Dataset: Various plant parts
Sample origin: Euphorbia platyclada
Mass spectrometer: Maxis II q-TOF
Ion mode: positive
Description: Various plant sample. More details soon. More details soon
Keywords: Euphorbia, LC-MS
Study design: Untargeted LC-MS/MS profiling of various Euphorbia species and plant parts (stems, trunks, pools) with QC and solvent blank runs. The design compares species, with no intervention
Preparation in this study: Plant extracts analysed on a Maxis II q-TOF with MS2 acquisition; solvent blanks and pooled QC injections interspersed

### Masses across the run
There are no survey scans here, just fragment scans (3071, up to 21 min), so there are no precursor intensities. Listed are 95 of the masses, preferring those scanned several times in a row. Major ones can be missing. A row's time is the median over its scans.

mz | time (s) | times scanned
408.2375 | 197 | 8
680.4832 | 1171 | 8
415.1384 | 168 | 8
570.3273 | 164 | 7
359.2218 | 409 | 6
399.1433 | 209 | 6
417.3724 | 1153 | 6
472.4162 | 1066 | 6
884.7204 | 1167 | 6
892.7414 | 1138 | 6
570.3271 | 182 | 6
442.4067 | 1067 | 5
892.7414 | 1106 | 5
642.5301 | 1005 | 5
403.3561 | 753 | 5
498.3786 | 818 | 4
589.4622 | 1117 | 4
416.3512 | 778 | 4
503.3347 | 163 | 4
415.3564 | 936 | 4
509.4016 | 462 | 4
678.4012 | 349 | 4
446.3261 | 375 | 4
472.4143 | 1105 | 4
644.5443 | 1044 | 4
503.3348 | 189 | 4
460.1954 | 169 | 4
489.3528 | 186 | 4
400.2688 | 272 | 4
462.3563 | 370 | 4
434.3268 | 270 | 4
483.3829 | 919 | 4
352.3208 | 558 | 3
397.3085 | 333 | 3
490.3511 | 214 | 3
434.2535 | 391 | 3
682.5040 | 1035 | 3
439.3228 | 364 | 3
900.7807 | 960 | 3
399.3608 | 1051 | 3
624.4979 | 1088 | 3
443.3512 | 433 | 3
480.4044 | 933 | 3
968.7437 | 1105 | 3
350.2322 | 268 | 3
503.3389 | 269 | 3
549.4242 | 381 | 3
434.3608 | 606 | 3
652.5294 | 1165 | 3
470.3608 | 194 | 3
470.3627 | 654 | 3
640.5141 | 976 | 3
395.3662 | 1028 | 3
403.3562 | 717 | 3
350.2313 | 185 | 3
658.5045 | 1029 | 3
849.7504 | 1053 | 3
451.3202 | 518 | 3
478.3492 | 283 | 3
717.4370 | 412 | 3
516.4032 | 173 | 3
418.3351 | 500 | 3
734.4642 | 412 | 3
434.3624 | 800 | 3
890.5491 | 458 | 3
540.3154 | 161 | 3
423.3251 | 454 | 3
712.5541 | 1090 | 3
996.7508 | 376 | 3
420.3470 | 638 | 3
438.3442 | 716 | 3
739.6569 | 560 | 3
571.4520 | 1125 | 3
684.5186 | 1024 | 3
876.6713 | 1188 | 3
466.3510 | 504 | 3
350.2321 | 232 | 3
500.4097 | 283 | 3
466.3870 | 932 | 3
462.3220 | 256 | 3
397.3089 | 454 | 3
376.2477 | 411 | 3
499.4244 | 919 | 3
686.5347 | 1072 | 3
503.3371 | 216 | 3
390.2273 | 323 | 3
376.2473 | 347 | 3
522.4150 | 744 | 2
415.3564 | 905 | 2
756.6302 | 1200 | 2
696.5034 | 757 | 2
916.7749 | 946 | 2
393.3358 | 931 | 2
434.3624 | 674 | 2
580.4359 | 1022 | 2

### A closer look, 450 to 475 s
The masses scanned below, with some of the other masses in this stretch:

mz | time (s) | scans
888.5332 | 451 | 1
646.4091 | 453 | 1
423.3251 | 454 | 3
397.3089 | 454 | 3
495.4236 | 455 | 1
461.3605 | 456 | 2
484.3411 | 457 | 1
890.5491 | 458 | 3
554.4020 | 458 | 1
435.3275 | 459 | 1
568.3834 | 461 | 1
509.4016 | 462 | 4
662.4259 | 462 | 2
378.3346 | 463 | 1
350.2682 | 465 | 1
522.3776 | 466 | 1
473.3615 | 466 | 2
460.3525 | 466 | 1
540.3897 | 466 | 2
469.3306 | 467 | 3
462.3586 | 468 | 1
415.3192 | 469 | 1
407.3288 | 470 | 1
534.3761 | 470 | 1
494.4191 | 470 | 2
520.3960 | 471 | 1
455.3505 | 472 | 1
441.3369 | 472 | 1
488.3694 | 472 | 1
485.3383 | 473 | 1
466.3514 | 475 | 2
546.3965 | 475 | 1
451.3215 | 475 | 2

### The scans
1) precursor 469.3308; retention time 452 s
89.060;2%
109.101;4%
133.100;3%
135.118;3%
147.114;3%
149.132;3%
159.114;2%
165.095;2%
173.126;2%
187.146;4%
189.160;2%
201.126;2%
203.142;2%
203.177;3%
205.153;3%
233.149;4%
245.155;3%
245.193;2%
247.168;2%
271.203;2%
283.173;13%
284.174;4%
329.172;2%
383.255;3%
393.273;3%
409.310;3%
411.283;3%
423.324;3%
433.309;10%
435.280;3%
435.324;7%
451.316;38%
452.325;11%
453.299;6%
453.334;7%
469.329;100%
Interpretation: The ion is C30H45O4+.
Assigned peaks: 469.329 = C30H45O4+ (precursor); 453.299 = C29H41O4+ (loss of CH4); 451.316 = C30H43O3+ (loss of H2O); 433.309 = C30H41O2+ (loss of 2 H2O); 423.324 = C29H43O2+ (loss of CH2O2); 409.310 = C28H41O2+ (loss of C2H4O2); 383.255 = C25H35O3+ (loss of C5H10O); 329.172 = C20H25O4+; 271.203 = C19H27O+; 247.168 = C16H23O2+; 245.155 = C16H21O2+; 203.142 = C14H19O+; 201.126 = C14H17O+; 187.146 = C14H19+; 135.118 = C10H15+; 109.101 = C8H13+

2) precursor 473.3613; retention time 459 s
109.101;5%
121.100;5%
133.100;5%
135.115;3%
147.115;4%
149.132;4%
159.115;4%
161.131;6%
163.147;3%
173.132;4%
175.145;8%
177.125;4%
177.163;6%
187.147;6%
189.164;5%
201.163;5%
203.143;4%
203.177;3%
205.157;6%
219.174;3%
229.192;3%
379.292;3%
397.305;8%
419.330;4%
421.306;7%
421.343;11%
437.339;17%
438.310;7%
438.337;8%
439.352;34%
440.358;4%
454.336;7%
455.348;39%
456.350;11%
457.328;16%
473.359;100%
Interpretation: The ion is C30H49O4+. Likely class: Prenol lipids. A better scan would help confirm this.
Assigned peaks: 473.359 = C30H49O4+ (precursor); 457.328 = C29H45O4+ (loss of CH4); 455.348 = C30H47O3+ (loss of H2O); 437.339 = C30H45O2+ (loss of 2 H2O); 421.306 = C29H41O2+; 419.330 = C30H43O+ (loss of 3 H2O); 397.305 = C27H41O2+ (loss of C3H8O2); 229.192 = C17H25+; 219.174 = C15H23O+; 205.157 = C14H21O+; 203.143 = C14H19O+; 201.163 = C15H21+; 187.147 = C14H19+; 177.125 = C12H17O+; 173.132 = C13H17+; 163.147 = C12H19+; 159.115 = C12H15+; 147.115 = C11H15+; 135.115 = C10H15+; 109.101 = C8H13+

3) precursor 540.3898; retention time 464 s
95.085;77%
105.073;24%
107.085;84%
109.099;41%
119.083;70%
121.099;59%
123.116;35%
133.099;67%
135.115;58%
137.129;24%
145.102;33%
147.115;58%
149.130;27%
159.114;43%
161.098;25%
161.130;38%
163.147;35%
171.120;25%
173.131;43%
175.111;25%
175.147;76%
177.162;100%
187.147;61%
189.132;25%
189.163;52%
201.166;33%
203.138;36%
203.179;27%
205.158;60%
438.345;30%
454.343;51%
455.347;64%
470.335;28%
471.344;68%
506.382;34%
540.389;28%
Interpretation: The ion is C30H54NO7+. A better scan would help confirm this.
Assigned peaks: 540.389 = C30H54NO7+ (precursor); 438.345 = C22H48NO7+; 205.158 = C14H21O+; 201.166 = C15H21+; 187.147 = C14H19+; 175.147 = C13H19+; 175.111 = C12H15O+; 173.131 = C13H17+; 163.147 = C12H19+; 147.115 = C11H15+; 145.102 = C11H13+; 135.115 = C10H15+; 123.116 = C9H15+; 109.099 = C8H13+; 107.085 = C8H11+; 95.085 = C7H11+

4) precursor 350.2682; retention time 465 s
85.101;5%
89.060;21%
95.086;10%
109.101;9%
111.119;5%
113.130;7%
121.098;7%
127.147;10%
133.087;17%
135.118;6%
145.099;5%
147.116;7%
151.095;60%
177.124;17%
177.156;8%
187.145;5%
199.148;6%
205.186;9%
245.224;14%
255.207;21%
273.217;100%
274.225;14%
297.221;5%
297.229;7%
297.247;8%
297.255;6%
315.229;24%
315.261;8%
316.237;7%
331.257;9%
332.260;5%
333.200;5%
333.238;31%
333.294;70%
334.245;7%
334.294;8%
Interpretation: The ion is C21H36NO3+. Some main peaks are unassigned, so the spectrum may be mixed.

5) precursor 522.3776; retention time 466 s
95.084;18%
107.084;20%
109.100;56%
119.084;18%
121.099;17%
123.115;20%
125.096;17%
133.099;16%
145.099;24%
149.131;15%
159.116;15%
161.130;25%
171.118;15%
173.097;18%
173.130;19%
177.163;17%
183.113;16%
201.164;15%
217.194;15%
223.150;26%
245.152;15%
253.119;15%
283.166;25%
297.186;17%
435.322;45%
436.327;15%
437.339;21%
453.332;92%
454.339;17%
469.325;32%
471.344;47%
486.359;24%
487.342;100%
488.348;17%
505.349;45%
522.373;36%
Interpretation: Best ion formula, uncertain: C30H52NO6+.
Assigned peaks: 522.373 = C30H52NO6+ (precursor); 505.349 = C30H49O6+ (loss of NH3); 487.342 = C30H47O5+ (loss of H2O + NH3); 486.359 = C30H48NO4+ (loss of 2 H2O); 469.325 = C30H45O4+ (loss of 2 H2O + NH3); 283.166 = C19H23O2+; 253.119 = C17H17O2+; 245.152 = C16H21O2+; 223.150 = C17H19+; 201.164 = C15H21+; 173.097 = C12H13O+; 171.118 = C13H15+; 159.116 = C12H15+; 145.099 = C11H13+; 125.096 = C8H13O+; 123.115 = C9H15+; 119.084 = C9H11+; 109.100 = C8H13+; 107.084 = C8H11+; 95.084 = C7H11+

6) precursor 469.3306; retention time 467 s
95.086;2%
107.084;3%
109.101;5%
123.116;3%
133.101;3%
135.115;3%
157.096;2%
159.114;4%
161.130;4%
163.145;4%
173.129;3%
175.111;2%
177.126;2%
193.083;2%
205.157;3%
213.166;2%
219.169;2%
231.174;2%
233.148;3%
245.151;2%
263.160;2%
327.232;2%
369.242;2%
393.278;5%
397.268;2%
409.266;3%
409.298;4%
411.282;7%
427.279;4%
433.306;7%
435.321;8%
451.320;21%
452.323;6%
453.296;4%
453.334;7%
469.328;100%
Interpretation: Best ion formula, uncertain: C30H45O4+.
Assigned peaks: 469.328 = C30H45O4+ (precursor); 453.296 = C29H41O4+ (loss of CH4); 451.320 = C30H43O3+ (loss of H2O); 433.306 = C30H41O2+ (loss of 2 H2O); 427.279 = C27H39O4+ (loss of C3H6); 393.278 = C27H37O2+ (loss of C3H8O2); 369.242 = C24H33O3+; 327.232 = C22H31O2+; 245.151 = C16H21O2+; 231.174 = C16H23O+; 205.157 = C14H21O+; 193.083 = C11H13O3+; 177.126 = C12H17O+; 175.111 = C12H15O+; 135.115 = C10H15+; 123.116 = C9H15+; 109.101 = C8H13+; 107.084 = C8H11+; 95.086 = C7H11+
Ranked candidates for C30H46O5 [M+H-H2O]+: 11-Anhydro-16-oxoalisol A, CC(CC(O)C(O)C(C)(C)O)C1=C2C=CC3C4(C)CCC(=O)C(C)(C)C4CCC3(C)C2(C)CC1=O (18%); not listed (82%)

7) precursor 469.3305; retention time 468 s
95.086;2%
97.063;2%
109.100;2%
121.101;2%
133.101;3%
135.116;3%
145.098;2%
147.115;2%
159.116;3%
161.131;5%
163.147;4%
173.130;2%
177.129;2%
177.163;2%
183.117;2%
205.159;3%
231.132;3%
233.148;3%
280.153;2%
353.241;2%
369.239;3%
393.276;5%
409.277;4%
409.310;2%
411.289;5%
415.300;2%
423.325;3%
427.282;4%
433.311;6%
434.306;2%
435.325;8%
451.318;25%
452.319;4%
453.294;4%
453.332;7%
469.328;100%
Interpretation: Best ion formula, uncertain: C30H45O4+.
Assigned peaks: 469.328 = C30H45O4+ (precursor); 453.294 = C29H41O4+ (loss of CH4); 451.318 = C30H43O3+ (loss of H2O); 433.311 = C30H41O2+ (loss of 2 H2O); 427.282 = C27H39O4+ (loss of C3H6); 423.325 = C29H43O2+ (loss of CH2O2); 415.300 = C30H39O+ (loss of 3 H2O); 411.289 = C27H39O3+ (loss of C3H6O); 409.310 = C28H41O2+ (loss of C2H4O2); 409.277 = C27H37O3+ (loss of C3H8O); 393.276 = C27H37O2+ (loss of C3H8O2); 369.239 = C24H33O3+; 205.159 = C14H21O+; 183.117 = C14H15+; 177.129 = C12H17O+; 163.147 = C12H19+; 159.116 = C12H15+; 147.115 = C11H15+; 135.116 = C10H15+; 109.100 = C8H13+; 97.063 = C6H9O+; 95.086 = C7H11+

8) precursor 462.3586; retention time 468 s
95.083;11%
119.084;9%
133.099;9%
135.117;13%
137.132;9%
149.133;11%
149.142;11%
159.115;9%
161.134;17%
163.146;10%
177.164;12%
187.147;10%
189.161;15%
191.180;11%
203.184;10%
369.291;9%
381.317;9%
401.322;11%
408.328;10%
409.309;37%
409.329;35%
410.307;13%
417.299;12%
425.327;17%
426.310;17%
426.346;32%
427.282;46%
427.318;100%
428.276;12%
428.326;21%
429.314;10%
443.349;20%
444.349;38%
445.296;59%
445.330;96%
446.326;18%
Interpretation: Best ion formula, uncertain: C28H48NO4+.
Assigned peaks: 446.326 = C27H44NO4+ (loss of CH4); 445.330 = C28H45O4+ (loss of NH3); 444.349 = C28H46NO3+ (loss of H2O); 427.318 = C28H43O3+ (loss of H2O + NH3); 417.299 = C26H41O4+ (loss of C2H7N); 410.307 = C27H40NO2+; 409.329 = C25H45O4+ (loss of C3H3N); 409.309 = C28H41O2+ (loss of 2 H2O + NH3); 408.328 = C28H42NO+ (loss of 3 H2O); 381.317 = C27H41O+; 187.147 = C14H19+; 163.146 = C12H19+; 159.115 = C12H15+; 135.117 = C10H15+; 119.084 = C9H11+

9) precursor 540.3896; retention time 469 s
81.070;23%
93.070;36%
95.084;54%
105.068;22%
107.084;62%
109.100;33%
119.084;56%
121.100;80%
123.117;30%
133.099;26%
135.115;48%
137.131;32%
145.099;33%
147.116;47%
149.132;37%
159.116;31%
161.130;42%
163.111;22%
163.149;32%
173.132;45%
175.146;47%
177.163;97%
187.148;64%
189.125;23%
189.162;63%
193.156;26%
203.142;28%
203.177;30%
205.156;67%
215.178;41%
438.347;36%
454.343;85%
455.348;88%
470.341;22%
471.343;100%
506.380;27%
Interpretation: Best ion formula, uncertain: C30H54NO7+. A better scan would help confirm this.
Assigned peaks: 470.341 = C26H48NO6+ (loss of C4H6O); 438.347 = C22H48NO7+; 215.178 = C16H23+; 205.156 = C14H21O+; 203.142 = C14H19O+; 193.156 = C13H21O+; 187.148 = C14H19+; 175.146 = C13H19+; 173.132 = C13H17+; 163.149 = C12H19+; 163.111 = C11H15O+; 159.116 = C12H15+; 147.116 = C11H15+; 145.099 = C11H13+; 123.117 = C9H15+; 119.084 = C9H11+; 109.100 = C8H13+; 107.084 = C8H11+; 105.068 = C8H9+; 95.084 = C7H11+; 93.070 = C7H9+; 81.070 = C6H9+

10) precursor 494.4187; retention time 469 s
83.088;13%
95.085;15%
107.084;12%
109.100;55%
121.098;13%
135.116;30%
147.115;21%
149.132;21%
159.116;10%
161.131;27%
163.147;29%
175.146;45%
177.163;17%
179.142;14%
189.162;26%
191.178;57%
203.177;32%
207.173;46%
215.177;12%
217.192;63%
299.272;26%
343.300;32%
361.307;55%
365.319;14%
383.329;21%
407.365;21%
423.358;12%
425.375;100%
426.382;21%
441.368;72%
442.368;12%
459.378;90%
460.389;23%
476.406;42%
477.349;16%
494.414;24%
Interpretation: The ion is C30H56NO4+.
Assigned peaks: 494.414 = C30H56NO4+ (precursor); 476.406 = C30H54NO3+ (loss of H2O); 459.378 = C30H51O3+ (loss of H2O + NH3); 441.368 = C30H49O2+ (loss of 2 H2O + NH3); 423.358 = C30H47O+; 383.329 = C27H43O+; 365.319 = C27H41+; 361.307 = C24H41O2+; 215.177 = C16H23+; 207.173 = C14H23O+; 179.142 = C12H19O+; 175.146 = C13H19+; 163.147 = C12H19+; 159.116 = C12H15+; 147.115 = C11H15+; 135.116 = C10H15+; 109.100 = C8H13+; 107.084 = C8H11+; 95.085 = C7H11+

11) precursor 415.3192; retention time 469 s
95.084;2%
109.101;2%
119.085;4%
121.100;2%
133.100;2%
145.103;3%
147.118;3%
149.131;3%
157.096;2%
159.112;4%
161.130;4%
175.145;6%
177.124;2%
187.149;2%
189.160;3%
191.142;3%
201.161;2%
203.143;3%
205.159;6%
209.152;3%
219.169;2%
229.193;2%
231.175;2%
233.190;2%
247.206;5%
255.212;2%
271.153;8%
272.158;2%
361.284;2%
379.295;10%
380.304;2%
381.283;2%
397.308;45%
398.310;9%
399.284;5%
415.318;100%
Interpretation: The ion is C27H43O3+.
Assigned peaks: 415.318 = C27H43O3+ (precursor); 399.284 = C26H39O3+ (loss of CH4); 397.308 = C27H41O2+ (loss of H2O); 379.295 = C27H39O+ (loss of 2 H2O); 255.212 = C19H27+; 247.206 = C17H27O+; 233.190 = C16H25O+; 231.175 = C16H23O+; 229.193 = C17H25+; 209.152 = C13H21O2+; 205.159 = C14H21O+; 203.143 = C14H19O+; 191.142 = C13H19O+; 187.149 = C14H19+; 147.118 = C11H15+; 145.103 = C11H13+; 119.085 = C9H11+; 109.101 = C8H13+; 95.084 = C7H11+

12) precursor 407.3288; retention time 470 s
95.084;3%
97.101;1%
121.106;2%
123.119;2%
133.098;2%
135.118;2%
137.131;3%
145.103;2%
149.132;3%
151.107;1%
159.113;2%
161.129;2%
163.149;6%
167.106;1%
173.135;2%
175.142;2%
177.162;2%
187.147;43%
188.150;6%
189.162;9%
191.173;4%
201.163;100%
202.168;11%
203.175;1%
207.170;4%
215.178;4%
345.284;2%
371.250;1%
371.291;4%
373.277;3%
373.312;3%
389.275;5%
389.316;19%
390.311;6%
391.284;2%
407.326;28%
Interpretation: Tentative formulas, best first: C24H43N2O3+ 0.84; C27H44NaO+ 0.15. The first would be C24H42N2O3 as [M+H]+. Assuming C24H43N2O3+: assigned ions: 389.316 C24H41N2O2+, 215.178 C16H23+, 201.163 C15H21+, 187.147 C14H19+, 163.149 C12H19+. Mass differences fit H2O to 389.316.

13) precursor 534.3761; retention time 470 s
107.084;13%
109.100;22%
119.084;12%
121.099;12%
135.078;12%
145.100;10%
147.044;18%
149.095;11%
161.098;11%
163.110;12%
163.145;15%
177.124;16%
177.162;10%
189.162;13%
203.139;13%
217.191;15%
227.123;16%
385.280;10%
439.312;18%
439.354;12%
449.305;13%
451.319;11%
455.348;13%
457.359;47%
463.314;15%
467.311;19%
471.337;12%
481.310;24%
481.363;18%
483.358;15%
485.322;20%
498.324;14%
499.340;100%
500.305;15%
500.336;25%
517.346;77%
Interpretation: Best ion formula, uncertain: C31H52NO6+.
Assigned peaks: 517.346 = C31H49O6+ (loss of NH3); 500.336 = C30H46NO5+; 499.340 = C31H47O5+ (loss of H2O + NH3); 485.322 = C30H45O5+; 467.311 = C30H43O4+; 455.348 = C30H47O3+ (loss of CH5NO3); 451.319 = C30H43O3+; 449.305 = C30H41O3+; 439.354 = C30H47O2+ (loss of CH5NO4); 163.110 = C11H15O+; 149.095 = C10H13O+; 147.044 = C9H7O2+; 145.100 = C11H13+; 119.084 = C9H11+; 109.100 = C8H13+; 107.084 = C8H11+

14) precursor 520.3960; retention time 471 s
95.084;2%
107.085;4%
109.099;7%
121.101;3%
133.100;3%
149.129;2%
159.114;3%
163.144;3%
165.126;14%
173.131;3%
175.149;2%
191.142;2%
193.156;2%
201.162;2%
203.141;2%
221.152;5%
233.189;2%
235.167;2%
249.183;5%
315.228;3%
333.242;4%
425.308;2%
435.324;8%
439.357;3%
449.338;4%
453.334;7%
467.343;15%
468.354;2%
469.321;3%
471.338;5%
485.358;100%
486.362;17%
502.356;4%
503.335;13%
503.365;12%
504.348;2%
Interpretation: Best ion formula, uncertain: C31H54NO5+.
Assigned peaks: 485.358 = C31H49O4+ (loss of H2O + NH3); 453.334 = C30H45O3+; 435.324 = C30H43O2+; 333.242 = C21H33O3+; 249.183 = C16H25O2+; 221.152 = C14H21O2+; 165.126 = C11H17O+; 109.099 = C8H13+

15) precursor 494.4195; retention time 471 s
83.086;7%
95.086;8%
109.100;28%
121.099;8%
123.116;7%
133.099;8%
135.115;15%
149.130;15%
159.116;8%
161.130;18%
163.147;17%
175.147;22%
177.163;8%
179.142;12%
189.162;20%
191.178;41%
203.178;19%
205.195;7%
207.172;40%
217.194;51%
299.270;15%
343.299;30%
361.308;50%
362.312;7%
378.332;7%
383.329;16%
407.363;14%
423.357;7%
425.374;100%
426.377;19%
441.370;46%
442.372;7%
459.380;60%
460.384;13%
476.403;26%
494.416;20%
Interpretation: The ion is C30H56NO4+. Likely class: Prenol lipids.
Assigned peaks: 494.416 = C30H56NO4+ (precursor); 476.403 = C30H54NO3+ (loss of H2O); 459.380 = C30H51O3+ (loss of H2O + NH3); 441.370 = C30H49O2+ (loss of 2 H2O + NH3); 423.357 = C30H47O+; 383.329 = C27H43O+; 378.332 = C24H44NO2+; 361.308 = C24H41O2+; 207.172 = C14H23O+; 179.142 = C12H19O+; 175.147 = C13H19+; 163.147 = C12H19+; 159.116 = C12H15+; 135.115 = C10H15+; 123.116 = C9H15+; 109.100 = C8H13+; 95.086 = C7H11+; 83.086 = C6H11+

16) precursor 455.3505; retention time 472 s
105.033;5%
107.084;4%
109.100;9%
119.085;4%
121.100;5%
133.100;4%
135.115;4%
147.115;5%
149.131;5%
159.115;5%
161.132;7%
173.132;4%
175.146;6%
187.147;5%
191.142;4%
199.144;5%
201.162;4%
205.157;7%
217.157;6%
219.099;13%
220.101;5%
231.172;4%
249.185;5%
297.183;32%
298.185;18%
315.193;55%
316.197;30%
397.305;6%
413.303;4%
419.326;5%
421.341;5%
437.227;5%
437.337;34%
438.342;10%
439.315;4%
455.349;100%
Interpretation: Best ion formula, uncertain: C30H47O3+.
Assigned peaks: 455.349 = C30H47O3+ (precursor); 439.315 = C29H43O3+ (loss of CH4); 437.337 = C30H45O2+ (loss of H2O); 419.326 = C30H43O+ (loss of 2 H2O); 413.303 = C27H41O3+ (loss of C3H6); 397.305 = C27H41O2+ (loss of C3H6O); 315.193 = C20H27O3+; 297.183 = C20H25O2+; 249.185 = C16H25O2+; 231.172 = C16H23O+; 219.099 = C13H15O3+; 217.157 = C15H21O+; 205.157 = C14H21O+; 201.162 = C15H21+; 191.142 = C13H19O+; 187.147 = C14H19+; 175.146 = C13H19+; 173.132 = C13H17+; 159.115 = C12H15+; 135.115 = C10H15+; 119.085 = C9H11+; 109.100 = C8H13+; 107.084 = C8H11+; 105.033 = C7H5O+

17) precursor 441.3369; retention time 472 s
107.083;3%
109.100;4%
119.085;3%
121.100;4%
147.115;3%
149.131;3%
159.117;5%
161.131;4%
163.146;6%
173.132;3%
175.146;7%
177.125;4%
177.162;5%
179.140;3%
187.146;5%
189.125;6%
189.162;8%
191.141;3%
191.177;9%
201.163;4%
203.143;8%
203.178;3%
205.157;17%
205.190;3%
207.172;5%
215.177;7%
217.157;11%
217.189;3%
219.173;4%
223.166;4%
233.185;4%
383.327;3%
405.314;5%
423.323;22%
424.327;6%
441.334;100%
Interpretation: Ion C29H45O3+, likely [M+H]+ of C29H44O3; structure open.
Assigned peaks: 441.334 = C29H45O3+ (precursor); 423.323 = C29H43O2+ (loss of H2O); 405.314 = C29H41O+ (loss of 2 H2O); 383.327 = C27H43O+ (loss of C2H2O2); 223.166 = C14H23O2+; 219.173 = C15H23O+; 217.157 = C15H21O+; 215.177 = C16H23+; 207.172 = C14H23O+; 205.157 = C14H21O+; 203.143 = C14H19O+; 201.163 = C15H21+; 191.141 = C13H19O+; 189.125 = C13H17O+; 187.146 = C14H19+; 175.146 = C13H19+; 173.132 = C13H17+; 163.146 = C12H19+; 159.117 = C12H15+; 147.115 = C11H15+; 119.085 = C9H11+; 109.100 = C8H13+

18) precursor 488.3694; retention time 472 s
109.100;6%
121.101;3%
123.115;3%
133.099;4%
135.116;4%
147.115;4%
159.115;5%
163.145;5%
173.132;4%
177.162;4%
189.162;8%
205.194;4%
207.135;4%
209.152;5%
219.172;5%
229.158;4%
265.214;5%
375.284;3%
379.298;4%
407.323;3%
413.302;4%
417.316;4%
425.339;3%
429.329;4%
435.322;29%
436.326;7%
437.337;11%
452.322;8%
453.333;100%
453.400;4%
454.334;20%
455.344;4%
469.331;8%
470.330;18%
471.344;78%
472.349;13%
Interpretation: Ion C30H50NO4+, likely [M+NH4]+ of C30H46O4; structure open.
Assigned peaks: 471.344 = C30H47O4+ (loss of NH3); 453.333 = C30H45O3+ (loss of H2O + NH3); 435.322 = C30H43O2+ (loss of 2 H2O + NH3); 417.316 = C30H41O+; 413.302 = C27H41O3+ (loss of C3H9NO); 265.214 = C17H29O2+; 219.172 = C15H23O+; 209.152 = C13H21O2+; 207.135 = C13H19O2+; 159.115 = C12H15+; 147.115 = C11H15+; 135.116 = C10H15+; 109.100 = C8H13+

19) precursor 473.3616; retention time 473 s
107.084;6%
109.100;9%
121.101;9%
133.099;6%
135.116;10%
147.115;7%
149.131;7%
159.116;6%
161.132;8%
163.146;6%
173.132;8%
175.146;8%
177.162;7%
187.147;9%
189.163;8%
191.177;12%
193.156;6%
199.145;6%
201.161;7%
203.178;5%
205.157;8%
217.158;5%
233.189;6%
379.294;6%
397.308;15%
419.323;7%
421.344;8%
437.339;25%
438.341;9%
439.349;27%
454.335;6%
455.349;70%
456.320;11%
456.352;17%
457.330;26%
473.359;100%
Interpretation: The ion is C30H49O4+. A better scan would help confirm this.
Assigned peaks: 473.359 = C30H49O4+ (precursor); 457.330 = C29H45O4+ (loss of CH4); 455.349 = C30H47O3+ (loss of H2O); 437.339 = C30H45O2+ (loss of 2 H2O); 397.308 = C27H41O2+ (loss of C3H8O2); 379.294 = C27H39O+; 233.189 = C16H25O+; 217.158 = C15H21O+; 205.157 = C14H21O+; 201.161 = C15H21+; 199.145 = C15H19+; 193.156 = C13H21O+; 187.147 = C14H19+; 175.146 = C13H19+; 173.132 = C13H17+; 159.116 = C12H15+; 147.115 = C11H15+; 135.116 = C10H15+; 109.100 = C8H13+; 107.084 = C8H11+

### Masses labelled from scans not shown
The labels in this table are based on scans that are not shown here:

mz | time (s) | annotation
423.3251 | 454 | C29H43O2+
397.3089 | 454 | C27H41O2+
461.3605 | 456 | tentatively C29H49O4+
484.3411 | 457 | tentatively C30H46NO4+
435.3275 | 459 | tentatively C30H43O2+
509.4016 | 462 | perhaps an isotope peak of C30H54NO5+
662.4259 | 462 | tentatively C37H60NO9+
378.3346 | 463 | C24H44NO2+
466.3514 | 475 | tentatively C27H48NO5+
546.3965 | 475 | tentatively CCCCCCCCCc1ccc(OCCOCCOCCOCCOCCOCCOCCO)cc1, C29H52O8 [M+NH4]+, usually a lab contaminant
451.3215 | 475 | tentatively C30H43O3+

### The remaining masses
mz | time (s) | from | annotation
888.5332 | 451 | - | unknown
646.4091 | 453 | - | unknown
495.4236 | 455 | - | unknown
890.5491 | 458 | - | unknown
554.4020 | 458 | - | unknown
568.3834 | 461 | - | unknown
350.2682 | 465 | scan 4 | probably C21H36NO3+ (the spectrum may be mixed)
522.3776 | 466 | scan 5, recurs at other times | tentatively C30H52NO6+ (perhaps background, or a peak's tail)
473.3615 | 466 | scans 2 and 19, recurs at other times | probably C30H49O4+ (perhaps background, or a peak's tail)
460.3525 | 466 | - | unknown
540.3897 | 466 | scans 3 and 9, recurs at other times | probably C30H54NO7+ (perhaps background, or a peak's tail)
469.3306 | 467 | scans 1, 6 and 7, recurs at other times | C30H45O4+ (perhaps background, or a peak's tail)
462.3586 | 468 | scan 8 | tentatively C28H48NO4+
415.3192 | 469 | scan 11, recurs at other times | C27H43O3+ (perhaps background, or a peak's tail)
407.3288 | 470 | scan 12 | unknown
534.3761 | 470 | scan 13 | tentatively C31H52NO6+
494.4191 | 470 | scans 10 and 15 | C30H56NO4+
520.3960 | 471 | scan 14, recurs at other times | tentatively C31H54NO5+ (perhaps background, or a peak's tail)
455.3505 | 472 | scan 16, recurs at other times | tentatively C30H47O3+ (perhaps background, or a peak's tail)
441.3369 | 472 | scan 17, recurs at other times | probably C29H44O3 [M+H]+ (perhaps background, or a peak's tail)
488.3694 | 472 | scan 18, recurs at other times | probably C30H46O4 [M+NH4]+ (perhaps background, or a peak's tail)
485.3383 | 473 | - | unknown